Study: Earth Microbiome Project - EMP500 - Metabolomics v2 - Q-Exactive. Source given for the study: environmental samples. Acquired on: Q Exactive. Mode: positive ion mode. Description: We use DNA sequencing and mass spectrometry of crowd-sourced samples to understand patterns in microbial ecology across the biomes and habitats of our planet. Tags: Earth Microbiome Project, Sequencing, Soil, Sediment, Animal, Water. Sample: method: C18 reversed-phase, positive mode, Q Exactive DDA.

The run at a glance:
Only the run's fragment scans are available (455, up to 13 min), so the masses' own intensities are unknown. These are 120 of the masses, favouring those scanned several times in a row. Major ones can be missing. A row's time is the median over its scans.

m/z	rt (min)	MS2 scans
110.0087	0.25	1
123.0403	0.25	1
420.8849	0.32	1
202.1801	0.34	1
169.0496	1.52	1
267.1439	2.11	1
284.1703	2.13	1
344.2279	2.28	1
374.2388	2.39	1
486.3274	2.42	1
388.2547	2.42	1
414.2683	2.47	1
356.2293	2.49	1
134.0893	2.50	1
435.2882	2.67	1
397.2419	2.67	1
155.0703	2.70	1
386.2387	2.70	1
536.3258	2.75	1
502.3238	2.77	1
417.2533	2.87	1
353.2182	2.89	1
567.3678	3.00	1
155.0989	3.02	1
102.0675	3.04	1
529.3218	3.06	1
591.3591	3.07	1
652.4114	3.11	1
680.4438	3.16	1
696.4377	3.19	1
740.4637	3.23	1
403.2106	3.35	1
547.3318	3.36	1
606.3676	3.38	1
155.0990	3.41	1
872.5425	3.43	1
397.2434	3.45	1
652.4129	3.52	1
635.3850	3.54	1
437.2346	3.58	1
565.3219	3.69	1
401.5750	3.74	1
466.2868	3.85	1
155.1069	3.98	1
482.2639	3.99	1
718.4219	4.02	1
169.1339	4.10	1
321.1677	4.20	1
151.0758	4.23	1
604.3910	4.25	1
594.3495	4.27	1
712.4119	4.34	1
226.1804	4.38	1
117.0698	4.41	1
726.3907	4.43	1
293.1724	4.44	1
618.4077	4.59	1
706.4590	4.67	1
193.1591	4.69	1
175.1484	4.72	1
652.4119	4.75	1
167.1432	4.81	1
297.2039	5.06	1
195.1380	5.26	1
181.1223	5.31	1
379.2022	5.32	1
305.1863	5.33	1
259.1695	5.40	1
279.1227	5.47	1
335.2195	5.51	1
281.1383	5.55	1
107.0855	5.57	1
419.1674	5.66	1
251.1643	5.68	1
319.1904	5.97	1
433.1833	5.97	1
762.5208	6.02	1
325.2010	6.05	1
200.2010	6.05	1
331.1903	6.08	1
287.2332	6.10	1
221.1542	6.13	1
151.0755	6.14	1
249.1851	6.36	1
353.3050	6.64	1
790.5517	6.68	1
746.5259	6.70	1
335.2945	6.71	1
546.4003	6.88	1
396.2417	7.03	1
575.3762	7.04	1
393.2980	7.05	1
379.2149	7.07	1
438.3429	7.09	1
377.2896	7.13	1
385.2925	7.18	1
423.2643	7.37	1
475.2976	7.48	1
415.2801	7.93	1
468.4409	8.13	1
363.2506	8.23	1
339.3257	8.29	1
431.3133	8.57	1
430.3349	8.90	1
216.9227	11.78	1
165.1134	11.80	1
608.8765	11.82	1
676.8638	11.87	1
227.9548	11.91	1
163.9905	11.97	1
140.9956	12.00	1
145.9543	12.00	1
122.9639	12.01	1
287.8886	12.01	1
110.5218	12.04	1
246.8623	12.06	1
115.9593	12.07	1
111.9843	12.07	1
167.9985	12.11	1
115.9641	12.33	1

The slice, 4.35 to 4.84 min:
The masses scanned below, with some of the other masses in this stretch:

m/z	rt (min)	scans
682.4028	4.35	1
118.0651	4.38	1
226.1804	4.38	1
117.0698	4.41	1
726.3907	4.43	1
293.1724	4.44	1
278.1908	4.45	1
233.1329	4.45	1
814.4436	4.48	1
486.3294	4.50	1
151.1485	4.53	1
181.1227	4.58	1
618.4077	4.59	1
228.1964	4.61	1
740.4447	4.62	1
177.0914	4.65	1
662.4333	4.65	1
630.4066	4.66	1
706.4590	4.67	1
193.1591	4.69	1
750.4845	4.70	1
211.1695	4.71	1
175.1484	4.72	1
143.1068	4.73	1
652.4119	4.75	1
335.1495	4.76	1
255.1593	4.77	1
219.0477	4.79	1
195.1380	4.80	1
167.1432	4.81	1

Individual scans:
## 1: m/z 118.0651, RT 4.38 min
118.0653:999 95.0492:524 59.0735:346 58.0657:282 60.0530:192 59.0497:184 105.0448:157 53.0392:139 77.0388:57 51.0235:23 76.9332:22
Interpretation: Composition C8H8N+; not identified further. This scan alone may not settle the call.

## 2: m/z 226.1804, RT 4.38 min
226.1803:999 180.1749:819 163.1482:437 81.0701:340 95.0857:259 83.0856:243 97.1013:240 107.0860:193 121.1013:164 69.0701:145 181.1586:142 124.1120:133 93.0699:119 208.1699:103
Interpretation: Composition C13H24NO2+; not identified further. Estimated probability 1.00.
Possible structures (probability): 13-amino-13-oxotridecanoic acid, NC(=O)CCCCCCCCCCCC(=O)O as [M+H-H2O]+ (in silico): 9%; azacyclotetradecane-2,14-dione, O=C1CCCCCCCCCCCC(=O)N1 as [M+H]+: 3%; 12-(methylamino)-12-oxododecanoic acid, CNC(=O)CCCCCCCCCCC(=O)O as [M+H-H2O]+: 3%; other: 85%
Fragment ions: 226.1803 = C13H24NO2+ (precursor); 208.1699 = C13H22NO+ (H2O lost); 181.1586 = C12H21O+ (CH3NO lost); 180.1749 = C12H22N+ (CH2O2 lost); 163.1482 = C12H19+ (CH5NO2 lost); 124.1120 = C8H14N+ (C5H10O2 lost); 121.1013 = C9H13+ (C4H11NO2 lost); 107.0860 = C8H11+ (C5H13NO2 lost); 97.1013 = C7H13+ (C6H11NO2 lost); 95.0857 = C7H11+ (C6H13NO2 lost); 93.0699 = C7H9+ (C6H15NO2 lost); 83.0856 = C6H11+ (C7H13NO2 lost); 81.0701 = C6H9+ (C7H15NO2 lost); 69.0701 = C5H9+ (C8H15NO2 lost)

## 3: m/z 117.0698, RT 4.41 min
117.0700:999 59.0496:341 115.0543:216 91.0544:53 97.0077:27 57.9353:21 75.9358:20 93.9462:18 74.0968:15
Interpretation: Composition C9H9+; not identified further. This scan alone may not settle the call.

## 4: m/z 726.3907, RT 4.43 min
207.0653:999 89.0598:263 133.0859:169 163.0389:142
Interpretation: By mass alone: 89.0598 C4H9O2+.

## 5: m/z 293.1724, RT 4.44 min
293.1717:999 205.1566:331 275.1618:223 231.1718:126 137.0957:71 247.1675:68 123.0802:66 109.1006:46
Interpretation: C15H26NaO4+; most likely C15H26O4 as [M+Na]+. No structure assigned. Estimated probability 0.83.
Fragment ions: 293.1717 = C15H26NaO4+ (precursor); 275.1618 = C15H24NaO3+ (H2O lost); 247.1675 = C14H24NaO2+ (CH2O2 lost); 231.1718 = C14H24NaO+ (CH2O3 lost); 205.1566 = C12H22NaO+ (C3H4O3 lost); 137.0957 = C9H13O+ (C6H13NaO3 lost); 123.0802 = C8H11O+ (C7H15NaO3 lost); 109.1006 = C8H13+ (C7H13NaO4 lost)

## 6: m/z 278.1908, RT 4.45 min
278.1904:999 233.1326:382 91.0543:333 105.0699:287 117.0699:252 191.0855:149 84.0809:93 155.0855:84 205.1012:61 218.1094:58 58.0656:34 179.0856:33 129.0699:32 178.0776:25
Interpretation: [M+H]+ of Amitriptyline (C20H23N); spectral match. C(CC=C1c2ccccc2CCc2ccccc21)N(C)C. Belongs to Dibenzocycloheptenes.
Fragment ions: 278.1904 = C20H24N+ (precursor); 233.1326 = C18H17+ (C2H7N lost); 218.1094 = C17H14+•; 205.1012 = C16H13+ from *C=C1c2ccccc2CCc2ccccc21; 191.0855 = C15H11+ (C5H13N lost); 179.0856 = C14H11+ (C6H13N lost); 155.0855 = C12H11+ (C8H13N lost); 129.0699 = C10H9+ (C10H15N lost); 117.0699 = C9H9+ (C11H15N lost); 105.0699 = C8H9+ (C12H15N lost); 91.0543 = C7H7+ benzyl/tropylium; 84.0809 = C5H10N+ (C15H14 lost); 58.0656 = C3H8N+ dimethyliminium

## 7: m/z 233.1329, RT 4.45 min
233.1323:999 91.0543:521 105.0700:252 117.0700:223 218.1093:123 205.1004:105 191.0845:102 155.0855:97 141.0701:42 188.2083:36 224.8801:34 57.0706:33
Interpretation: Composition C18H17+; not identified further. Estimated probability 1.00.
Fragment ions: 233.1323 = C18H17+ (precursor); 218.1093 = C17H14+•; 205.1004 = C16H13+ (C2H4 lost); 155.0855 = C12H11+ (C6H6 lost); 141.0701 = C11H9+ (C7H8 lost); 117.0700 = C9H9+ (C9H8 lost); 105.0700 = C8H9+ (C10H8 lost); 91.0543 = C7H7+ (C11H10 lost); 57.0706 = C4H9+ (C14H8 lost)

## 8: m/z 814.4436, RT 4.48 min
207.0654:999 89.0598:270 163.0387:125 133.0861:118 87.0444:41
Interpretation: Tentative composition C35H69NNaO18+. This ion alone may not settle the call. Estimated probability 0.51.
Fragment ions: 207.0654 = C11H11O4+; 163.0387 = C9H7O3+; 89.0598 = C4H9O2+; 87.0444 = C4H7O2+

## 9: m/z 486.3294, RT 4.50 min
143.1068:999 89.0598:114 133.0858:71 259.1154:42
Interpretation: [M+NH4]+ of C22H44O10; best candidate, uncertain: CCCCCC(=O)OCCOCCOCCOCCOCCOCCOCCOCCO. Estimated probability 0.51. Likely class: Fatty Acyls.
Possible structures for C22H44O10 [M+NH4]+ (probability): CCCCCC(=O)OCCOCCOCCOCCOCCOCCOCCOCCO: 51%; other: 49%
Fragment ions: 143.1068 = C8H15O2+; 89.0598 = C4H9O2+

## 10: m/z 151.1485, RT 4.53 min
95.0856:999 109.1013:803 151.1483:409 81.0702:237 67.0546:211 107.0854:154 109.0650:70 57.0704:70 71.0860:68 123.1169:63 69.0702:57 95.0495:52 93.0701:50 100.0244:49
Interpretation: Composition C11H19+; not identified further. Estimated probability 1.00.
Fragment ions: 151.1483 = C11H19+ (precursor); 123.1169 = C9H15+ (C2H4 lost); 109.1013 = C8H13+ (C3H6 lost); 107.0854 = C8H11+ (C3H8 lost); 95.0856 = C7H11+ (C4H8 lost); 93.0701 = C7H9+ (C4H10 lost); 81.0702 = C6H9+ (C5H10 lost); 71.0860 = C5H11+ (C6H8 lost); 69.0702 = C5H9+ (C6H10 lost); 67.0546 = C5H7+ (C6H12 lost); 57.0704 = C4H9+ (C7H10 lost)

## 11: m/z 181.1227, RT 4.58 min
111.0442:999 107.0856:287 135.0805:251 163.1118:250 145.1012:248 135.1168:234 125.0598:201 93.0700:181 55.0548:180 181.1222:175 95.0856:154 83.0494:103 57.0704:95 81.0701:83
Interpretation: C11H17O2+; most likely C11H16O2 as [M+H]+. No structure assigned. Estimated probability 0.85.
Fragment ions: 181.1222 = C11H17O2+ (precursor); 163.1118 = C11H15O+ (H2O lost); 145.1012 = C11H13+ (2 H2O lost); 135.1168 = C10H15+ (CH2O2 lost); 135.0805 = C9H11O+ (C2H6O lost); 125.0598 = C7H9O2+ (C4H8 lost); 111.0442 = C6H7O2+ (C5H10 lost); 107.0856 = C8H11+ (C3H6O2 lost); 95.0856 = C7H11+ (C4H6O2 lost); 93.0700 = C7H9+ (C4H8O2 lost); 83.0494 = C5H7O+ (C6H10O lost); 81.0701 = C6H9+ (C5H8O2 lost); 57.0704 = C4H9+ (C7H8O2 lost); 55.0548 = C4H7+ (C7H10O2 lost)

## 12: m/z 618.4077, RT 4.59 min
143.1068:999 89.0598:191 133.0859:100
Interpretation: [M+NH4]+ of C28H56O13, probably CCCCCC(=O)OCCOCCOCCOCCOCCOCCOCCOCCOCCOCCOCCO. Estimated probability 0.72.
Possible structures for C28H56O13 [M+NH4]+ (probability): CCCCCC(=O)OCCOCCOCCOCCOCCOCCOCCOCCOCCOCCOCCO: 72%; CCC(C)(C)C(=O)OCCOCCOCCOCCOCCOCCOCCOCCOCCOCCOCCO: 3%; other: 25%
Fragment ions: 143.1068 = C8H15O2+ from *CCOC(=O)CCCCC; 89.0598 = C4H9O2+ from *CCOCCO

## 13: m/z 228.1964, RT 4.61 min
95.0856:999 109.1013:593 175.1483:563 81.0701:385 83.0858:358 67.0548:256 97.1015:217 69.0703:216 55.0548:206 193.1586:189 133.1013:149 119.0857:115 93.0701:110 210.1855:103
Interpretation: Composition C13H26NO2+; not identified further. Estimated probability 1.00. Likely class: Fatty Acyls.
Fragment ions: 210.1855 = C13H24NO+ (H2O lost); 193.1586 = C13H21O+ (H2O + NH3 lost); 175.1483 = C13H19+ (2 H2O + NH3 lost); 119.0857 = C9H11+; 109.1013 = C8H13+ (C5H13NO2 lost); 97.1015 = C7H13+ (C6H13NO2 lost); 95.0856 = C7H11+ (C6H15NO2 lost); 93.0701 = C7H9+; 83.0858 = C6H11+ (C7H15NO2 lost); 81.0701 = C6H9+ (C7H17NO2 lost); 69.0703 = C5H9+ (C8H17NO2 lost); 67.0548 = C5H7+ (C8H19NO2 lost); 55.0548 = C4H7+ (C9H19NO2 lost)

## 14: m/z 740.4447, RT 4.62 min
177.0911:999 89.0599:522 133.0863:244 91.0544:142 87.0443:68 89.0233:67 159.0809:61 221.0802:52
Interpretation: Tentative composition C33H67NNaO15+. This ion alone may not settle the call. Estimated probability 0.58.
Fragment ions: 221.0802 = C12H13O4+; 177.0911 = C11H13O2+; 159.0809 = C11H11O+; 91.0544 = C7H7+; 89.0599 = C4H9O2+; 89.0233 = C3H5O3+; 87.0443 = C4H7O2+

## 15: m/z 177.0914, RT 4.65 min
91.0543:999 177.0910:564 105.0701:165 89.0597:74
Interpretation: Composition C11H13O2+; not identified further. Estimated probability 1.00.
Fragment ions: 177.0910 = C11H13O2+ (precursor); 105.0701 = C8H9+ (C3H4O2 lost); 91.0543 = C7H7+ (C4H6O2 lost)

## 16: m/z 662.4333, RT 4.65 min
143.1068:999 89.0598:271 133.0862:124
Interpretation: [M+NH4]+ of C30H60O14, probably CCCCCC(=O)OCCOCCOCCOCCOCCOCCOCCOCCOCCOCCOCCOCCO. Estimated probability 0.74. Likely class: Fatty Acyls.
Possible structures for C30H60O14 [M+NH4]+ (probability): CCCCCC(=O)OCCOCCOCCOCCOCCOCCOCCOCCOCCOCCOCCOCCO: 74%; other: 26%
Fragment ions: 143.1068 = C8H15O2+ from *CCOC(=O)CCCCC; 89.0598 = C4H9O2+ from *CCOCCO

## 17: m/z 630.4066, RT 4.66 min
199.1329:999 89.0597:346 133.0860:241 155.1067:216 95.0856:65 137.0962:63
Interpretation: Tentative composition C29H60NO13+. Estimated probability 0.54.
Fragment ions: 199.1329 = C11H19O3+; 155.1067 = C9H15O2+; 137.0962 = C9H13O+; 95.0856 = C7H11+; 89.0597 = C4H9O2+

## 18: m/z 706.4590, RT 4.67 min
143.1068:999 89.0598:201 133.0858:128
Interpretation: C32H68NO15+; most likely C32H64O15 as [M+NH4]+. No structure assigned. Estimated probability 0.99.
Possible structures for C32H64O15 [M+NH4]+ (probability): CCCCCC(=O)OCCOCCOCCOCCOCCOCCOCCOCCOCCOCCOCCOCCOCCO (in silico): 18%; other: 82%
Fragment ions: 143.1068 = C8H15O2+; 89.0598 = C4H9O2+

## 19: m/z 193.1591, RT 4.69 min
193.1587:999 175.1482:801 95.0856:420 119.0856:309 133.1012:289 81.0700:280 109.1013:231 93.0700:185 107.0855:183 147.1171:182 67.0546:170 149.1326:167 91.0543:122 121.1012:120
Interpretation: Composition C13H21O+; not identified further. Estimated probability 1.00.
Fragment ions: 193.1587 = C13H21O+ (precursor); 175.1482 = C13H19+ (H2O lost); 149.1326 = C11H17+ (C2H4O lost); 147.1171 = C11H15+ (C2H6O lost); 121.1012 = C9H13+ (C4H8O lost); 119.0856 = C9H11+ (C4H10O lost); 109.1013 = C8H13+ (C5H8O lost); 107.0855 = C8H11+ (C5H10O lost); 95.0856 = C7H11+ (C6H10O lost); 93.0700 = C7H9+ (C6H12O lost); 91.0543 = C7H7+ (C6H14O lost); 81.0700 = C6H9+ (C7H12O lost); 67.0546 = C5H7+ (C8H14O lost)

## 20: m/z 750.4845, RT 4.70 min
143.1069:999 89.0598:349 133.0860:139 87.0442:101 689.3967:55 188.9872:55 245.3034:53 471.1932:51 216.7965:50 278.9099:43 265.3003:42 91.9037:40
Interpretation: C34H72NO16+; most likely C34H68O16 as [M+NH4]+. No structure assigned. Estimated probability 0.86.
Possible structures for C34H68O16 [M+NH4]+ (probability): CCCCCC(=O)OCCOCCOCCOCCOCCOCCOCCOCCOCCOCCOCCOCCOCCOCCO (in silico): 20%; other: 80%
Fragment ions: 143.1069 = C8H15O2+; 89.0598 = C4H9O2+; 87.0442 = C4H7O2+

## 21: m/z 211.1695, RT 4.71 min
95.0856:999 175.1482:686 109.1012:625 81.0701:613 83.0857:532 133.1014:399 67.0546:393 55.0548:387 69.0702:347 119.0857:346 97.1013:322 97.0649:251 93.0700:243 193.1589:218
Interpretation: Likely the lipid FA 13:1;O (C13H24O3, [M+H-H2O]+). Estimated probability 0.74.
Fragment ions: 193.1589 = C13H21O+ (H2O lost); 175.1482 = C13H19+ (2 H2O lost); 109.1012 = C8H13+ (C5H10O2 lost); 97.1013 = C7H13+ (C6H10O2 lost); 97.0649 = C6H9O+ (C7H14O lost); 95.0856 = C7H11+ (C6H12O2 lost); 93.0700 = C7H9+ (C6H14O2 lost); 83.0857 = C6H11+ (C7H12O2 lost); 81.0701 = C6H9+ (C7H14O2 lost); 69.0702 = C5H9+ (C8H14O2 lost); 67.0546 = C5H7+ (C8H16O2 lost); 55.0548 = C4H7+ (C9H16O2 lost)

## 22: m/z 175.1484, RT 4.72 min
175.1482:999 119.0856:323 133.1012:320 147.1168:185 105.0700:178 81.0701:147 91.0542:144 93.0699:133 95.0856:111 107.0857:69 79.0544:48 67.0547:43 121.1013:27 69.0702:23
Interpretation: Composition C13H19+; not identified further. May be an in-source fragment. Estimated probability 1.00.
Fragment ions: 175.1482 = C13H19+ (precursor); 147.1168 = C11H15+ (C2H4 lost); 121.1013 = C9H13+ (C4H6 lost); 119.0856 = C9H11+ (C4H8 lost); 107.0857 = C8H11+ (C5H8 lost); 105.0700 = C8H9+ (C5H10 lost); 95.0856 = C7H11+ (C6H8 lost); 93.0699 = C7H9+ (C6H10 lost); 91.0542 = C7H7+ (C6H12 lost); 81.0701 = C6H9+ (C7H10 lost); 79.0544 = C6H7+ (C7H12 lost); 69.0702 = C5H9+ (C8H10 lost); 67.0547 = C5H7+ (C8H12 lost)

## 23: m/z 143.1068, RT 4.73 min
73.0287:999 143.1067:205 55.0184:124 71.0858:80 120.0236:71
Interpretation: Composition C8H15O2+; not identified further. Estimated probability 1.00.
Fragment ions: 143.1067 = C8H15O2+ (precursor); 73.0287 = C3H5O2+ (C5H10 lost); 71.0858 = C5H11+ (C3H4O2 lost); 55.0184 = C3H3O+ (C5H12O lost)

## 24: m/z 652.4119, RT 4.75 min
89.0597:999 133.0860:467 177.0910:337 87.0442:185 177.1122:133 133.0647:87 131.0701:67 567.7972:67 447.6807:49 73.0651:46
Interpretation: [M+NH4]+ of C28H58O15, probably HO-PEG14-OH, OCCOCCOCCOCCOCCOCCOCCOCCOCCOCCOCCOCCOCCOCCO. Estimated probability 0.83. Likely class: Organooxygen compounds.
Possible structures for C28H58O15 [M+NH4]+ (probability): HO-PEG14-OH, OCCOCCOCCOCCOCCOCCOCCOCCOCCOCCOCCOCCOCCOCCO: 83%; other: 17%
Fragment ions: 177.1122 = C8H17O4+ from *CCOCCOCCOCCO; 177.0910 = C11H13O2+; 133.0647 = C9H9O+; 131.0701 = C6H11O3+; 89.0597 = C4H9O2+ from *CCOCCO; 87.0442 = C4H7O2+; 73.0651 = C4H9O+

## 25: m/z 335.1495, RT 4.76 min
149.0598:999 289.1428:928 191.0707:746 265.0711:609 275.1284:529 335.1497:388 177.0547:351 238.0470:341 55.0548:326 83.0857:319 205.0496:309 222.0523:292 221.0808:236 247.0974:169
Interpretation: Composition C18H23O6+; not identified further. Estimated probability 0.99.
Fragment ions: 335.1497 = C18H23O6+ (precursor); 289.1428 = C17H21O4+ (CH2O2 lost); 275.1284 = C16H19O4+ (C2H4O2 lost); 265.0711 = C13H13O6+ (C5H10 lost); 247.0974 = C14H15O4+ (C4H8O2 lost); 238.0470 = C11H10O6+•; 222.0523 = C11H10O5+•; 221.0808 = C12H13O4+ (C6H10O2 lost); 205.0496 = C11H9O4+ (C7H14O2 lost); 191.0707 = C11H11O3+ (C7H12O3 lost); 177.0547 = C10H9O3+ (C8H14O3 lost); 149.0598 = C9H9O2+ (C9H14O4 lost); 83.0857 = C6H11+; 55.0548 = C4H7+

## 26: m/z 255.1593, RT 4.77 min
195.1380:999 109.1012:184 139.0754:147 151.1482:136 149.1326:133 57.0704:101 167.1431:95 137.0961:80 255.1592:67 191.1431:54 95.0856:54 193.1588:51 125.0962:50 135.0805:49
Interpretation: Composition C14H23O4+; not identified further. Estimated probability 0.99.
Fragment ions: 255.1592 = C14H23O4+ (precursor); 195.1380 = C12H19O2+ (C2H4O2 lost); 193.1588 = C13H21O+ (CH2O3 lost); 191.1431 = C13H19O+ (CH2O2 + H2O lost); 167.1431 = C11H19O+ (C3H4O3 lost); 151.1482 = C11H19+ (C3H4O4 lost); 149.1326 = C11H17+ (C3H6O4 lost); 139.0754 = C8H11O2+ (C6H12O2 lost); 137.0961 = C9H13O+ (C5H10O3 lost); 135.0805 = C9H11O+ (C5H12O3 lost); 125.0962 = C8H13O+ (C6H10O3 lost); 109.1012 = C8H13+ (C6H10O4 lost); 95.0856 = C7H11+ (C7H12O4 lost); 57.0704 = C4H9+ (C10H14O4 lost)

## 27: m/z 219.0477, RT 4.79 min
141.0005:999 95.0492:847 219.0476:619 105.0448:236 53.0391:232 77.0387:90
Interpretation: [M+H]+ of Diphenylsulfone (C12H10O2S); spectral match. O=S(=O)(c1ccccc1)c1ccccc1. Belongs to Benzenoids > Benzene and substituted derivatives.
Fragment ions: 219.0476 = C12H11O2S+ (precursor); 141.0005 = C6H5O2S+ from *S(=O)(=O)c1ccccc1; 95.0492 = C6H7O+ (C6H4OS lost); 77.0387 = C6H5+ phenyl; 53.0391 = C4H5+ (C8H6O2S lost)

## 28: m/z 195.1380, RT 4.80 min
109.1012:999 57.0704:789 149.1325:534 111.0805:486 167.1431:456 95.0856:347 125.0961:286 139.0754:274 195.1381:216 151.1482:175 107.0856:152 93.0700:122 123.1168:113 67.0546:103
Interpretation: Composition C12H19O2+; not identified further. Estimated probability 1.00.
Fragment ions: 195.1381 = C12H19O2+ (precursor); 167.1431 = C11H19O+ (CO lost); 151.1482 = C11H19+ (CO2 lost); 149.1325 = C11H17+ (CH2O2 lost); 139.0754 = C8H11O2+ (C4H8 lost); 125.0961 = C8H13O+ (C4H6O lost); 123.1168 = C9H15+ (C3H4O2 lost); 111.0805 = C7H11O+ (C5H8O lost); 109.1012 = C8H13+ (C4H6O2 lost); 107.0856 = C8H11+ (C4H8O2 lost); 95.0856 = C7H11+ (C5H8O2 lost); 93.0700 = C7H9+ (C5H10O2 lost); 67.0546 = C5H7+ (C7H12O2 lost); 57.0704 = C4H9+ (C8H10O2 lost)

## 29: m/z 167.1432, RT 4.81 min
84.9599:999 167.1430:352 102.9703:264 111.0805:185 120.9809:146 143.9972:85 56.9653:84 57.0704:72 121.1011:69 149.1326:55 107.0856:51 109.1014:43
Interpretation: C11H19O+; most likely C11H18O as [M+H]+. No structure assigned. Some main peaks are unassigned, so the spectrum may be mixed.

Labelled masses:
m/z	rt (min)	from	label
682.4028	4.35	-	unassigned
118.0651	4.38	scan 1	probably C8H8N+
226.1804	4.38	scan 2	C13H24NO2+
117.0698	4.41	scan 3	probably C9H9+
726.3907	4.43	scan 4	unassigned
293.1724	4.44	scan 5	probably C15H26O4 [M+Na]+
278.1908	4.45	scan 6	putatively Amitriptyline, C20H23N [M+H]+
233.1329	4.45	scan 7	C18H17+
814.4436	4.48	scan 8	tentatively C35H69NNaO18+
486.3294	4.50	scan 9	tentatively CCCCCC(=O)OCCOCCOCCOCCOCCOCCOCCOCCO, C22H44O10 [M+NH4]+, usually a lab contaminant
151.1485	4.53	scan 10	C11H19+
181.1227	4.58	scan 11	probably C11H16O2 [M+H]+
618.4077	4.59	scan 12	likely CCCCCC(=O)OCCOCCOCCOCCOCCOCCOCCOCCOCCOCCOCCO, C28H56O13 [M+NH4]+, usually a lab contaminant
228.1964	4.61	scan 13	C13H26NO2+
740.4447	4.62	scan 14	tentatively C33H67NNaO15+
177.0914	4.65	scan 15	C11H13O2+
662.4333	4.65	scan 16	likely CCCCCC(=O)OCCOCCOCCOCCOCCOCCOCCOCCOCCOCCOCCOCCO, C30H60O14 [M+NH4]+, usually a lab contaminant
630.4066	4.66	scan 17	tentatively C29H60NO13+
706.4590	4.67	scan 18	probably C32H64O15 [M+NH4]+
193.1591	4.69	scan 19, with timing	probably [M+H-2H2O]+ of the molecule that gives 211.1695 (likely FA 13:1;O)
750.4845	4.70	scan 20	probably C34H68O16 [M+NH4]+
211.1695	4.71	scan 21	likely FA 13:1;O, C13H24O3 [M+H-H2O]+
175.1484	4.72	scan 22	C13H19+
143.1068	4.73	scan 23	C8H15O2+
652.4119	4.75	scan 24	likely HO-PEG14-OH, C28H58O15 [M+NH4]+, usually a lab contaminant
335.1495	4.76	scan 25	C18H23O6+
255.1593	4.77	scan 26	C14H23O4+
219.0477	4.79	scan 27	putatively Diphenylsulfone, C12H10O2S [M+H]+, usually a lab contaminant
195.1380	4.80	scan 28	C12H19O2+
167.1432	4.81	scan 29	probably C11H18O [M+H]+ (the spectrum may be mixed)

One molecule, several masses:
- At 4.71 min, 2 masses probably come from one molecule, likely FA 13:1;O (C13H24O3): 211.1695 [M+H-H2O]+ and 193.1591 [M+H-2H2O]+.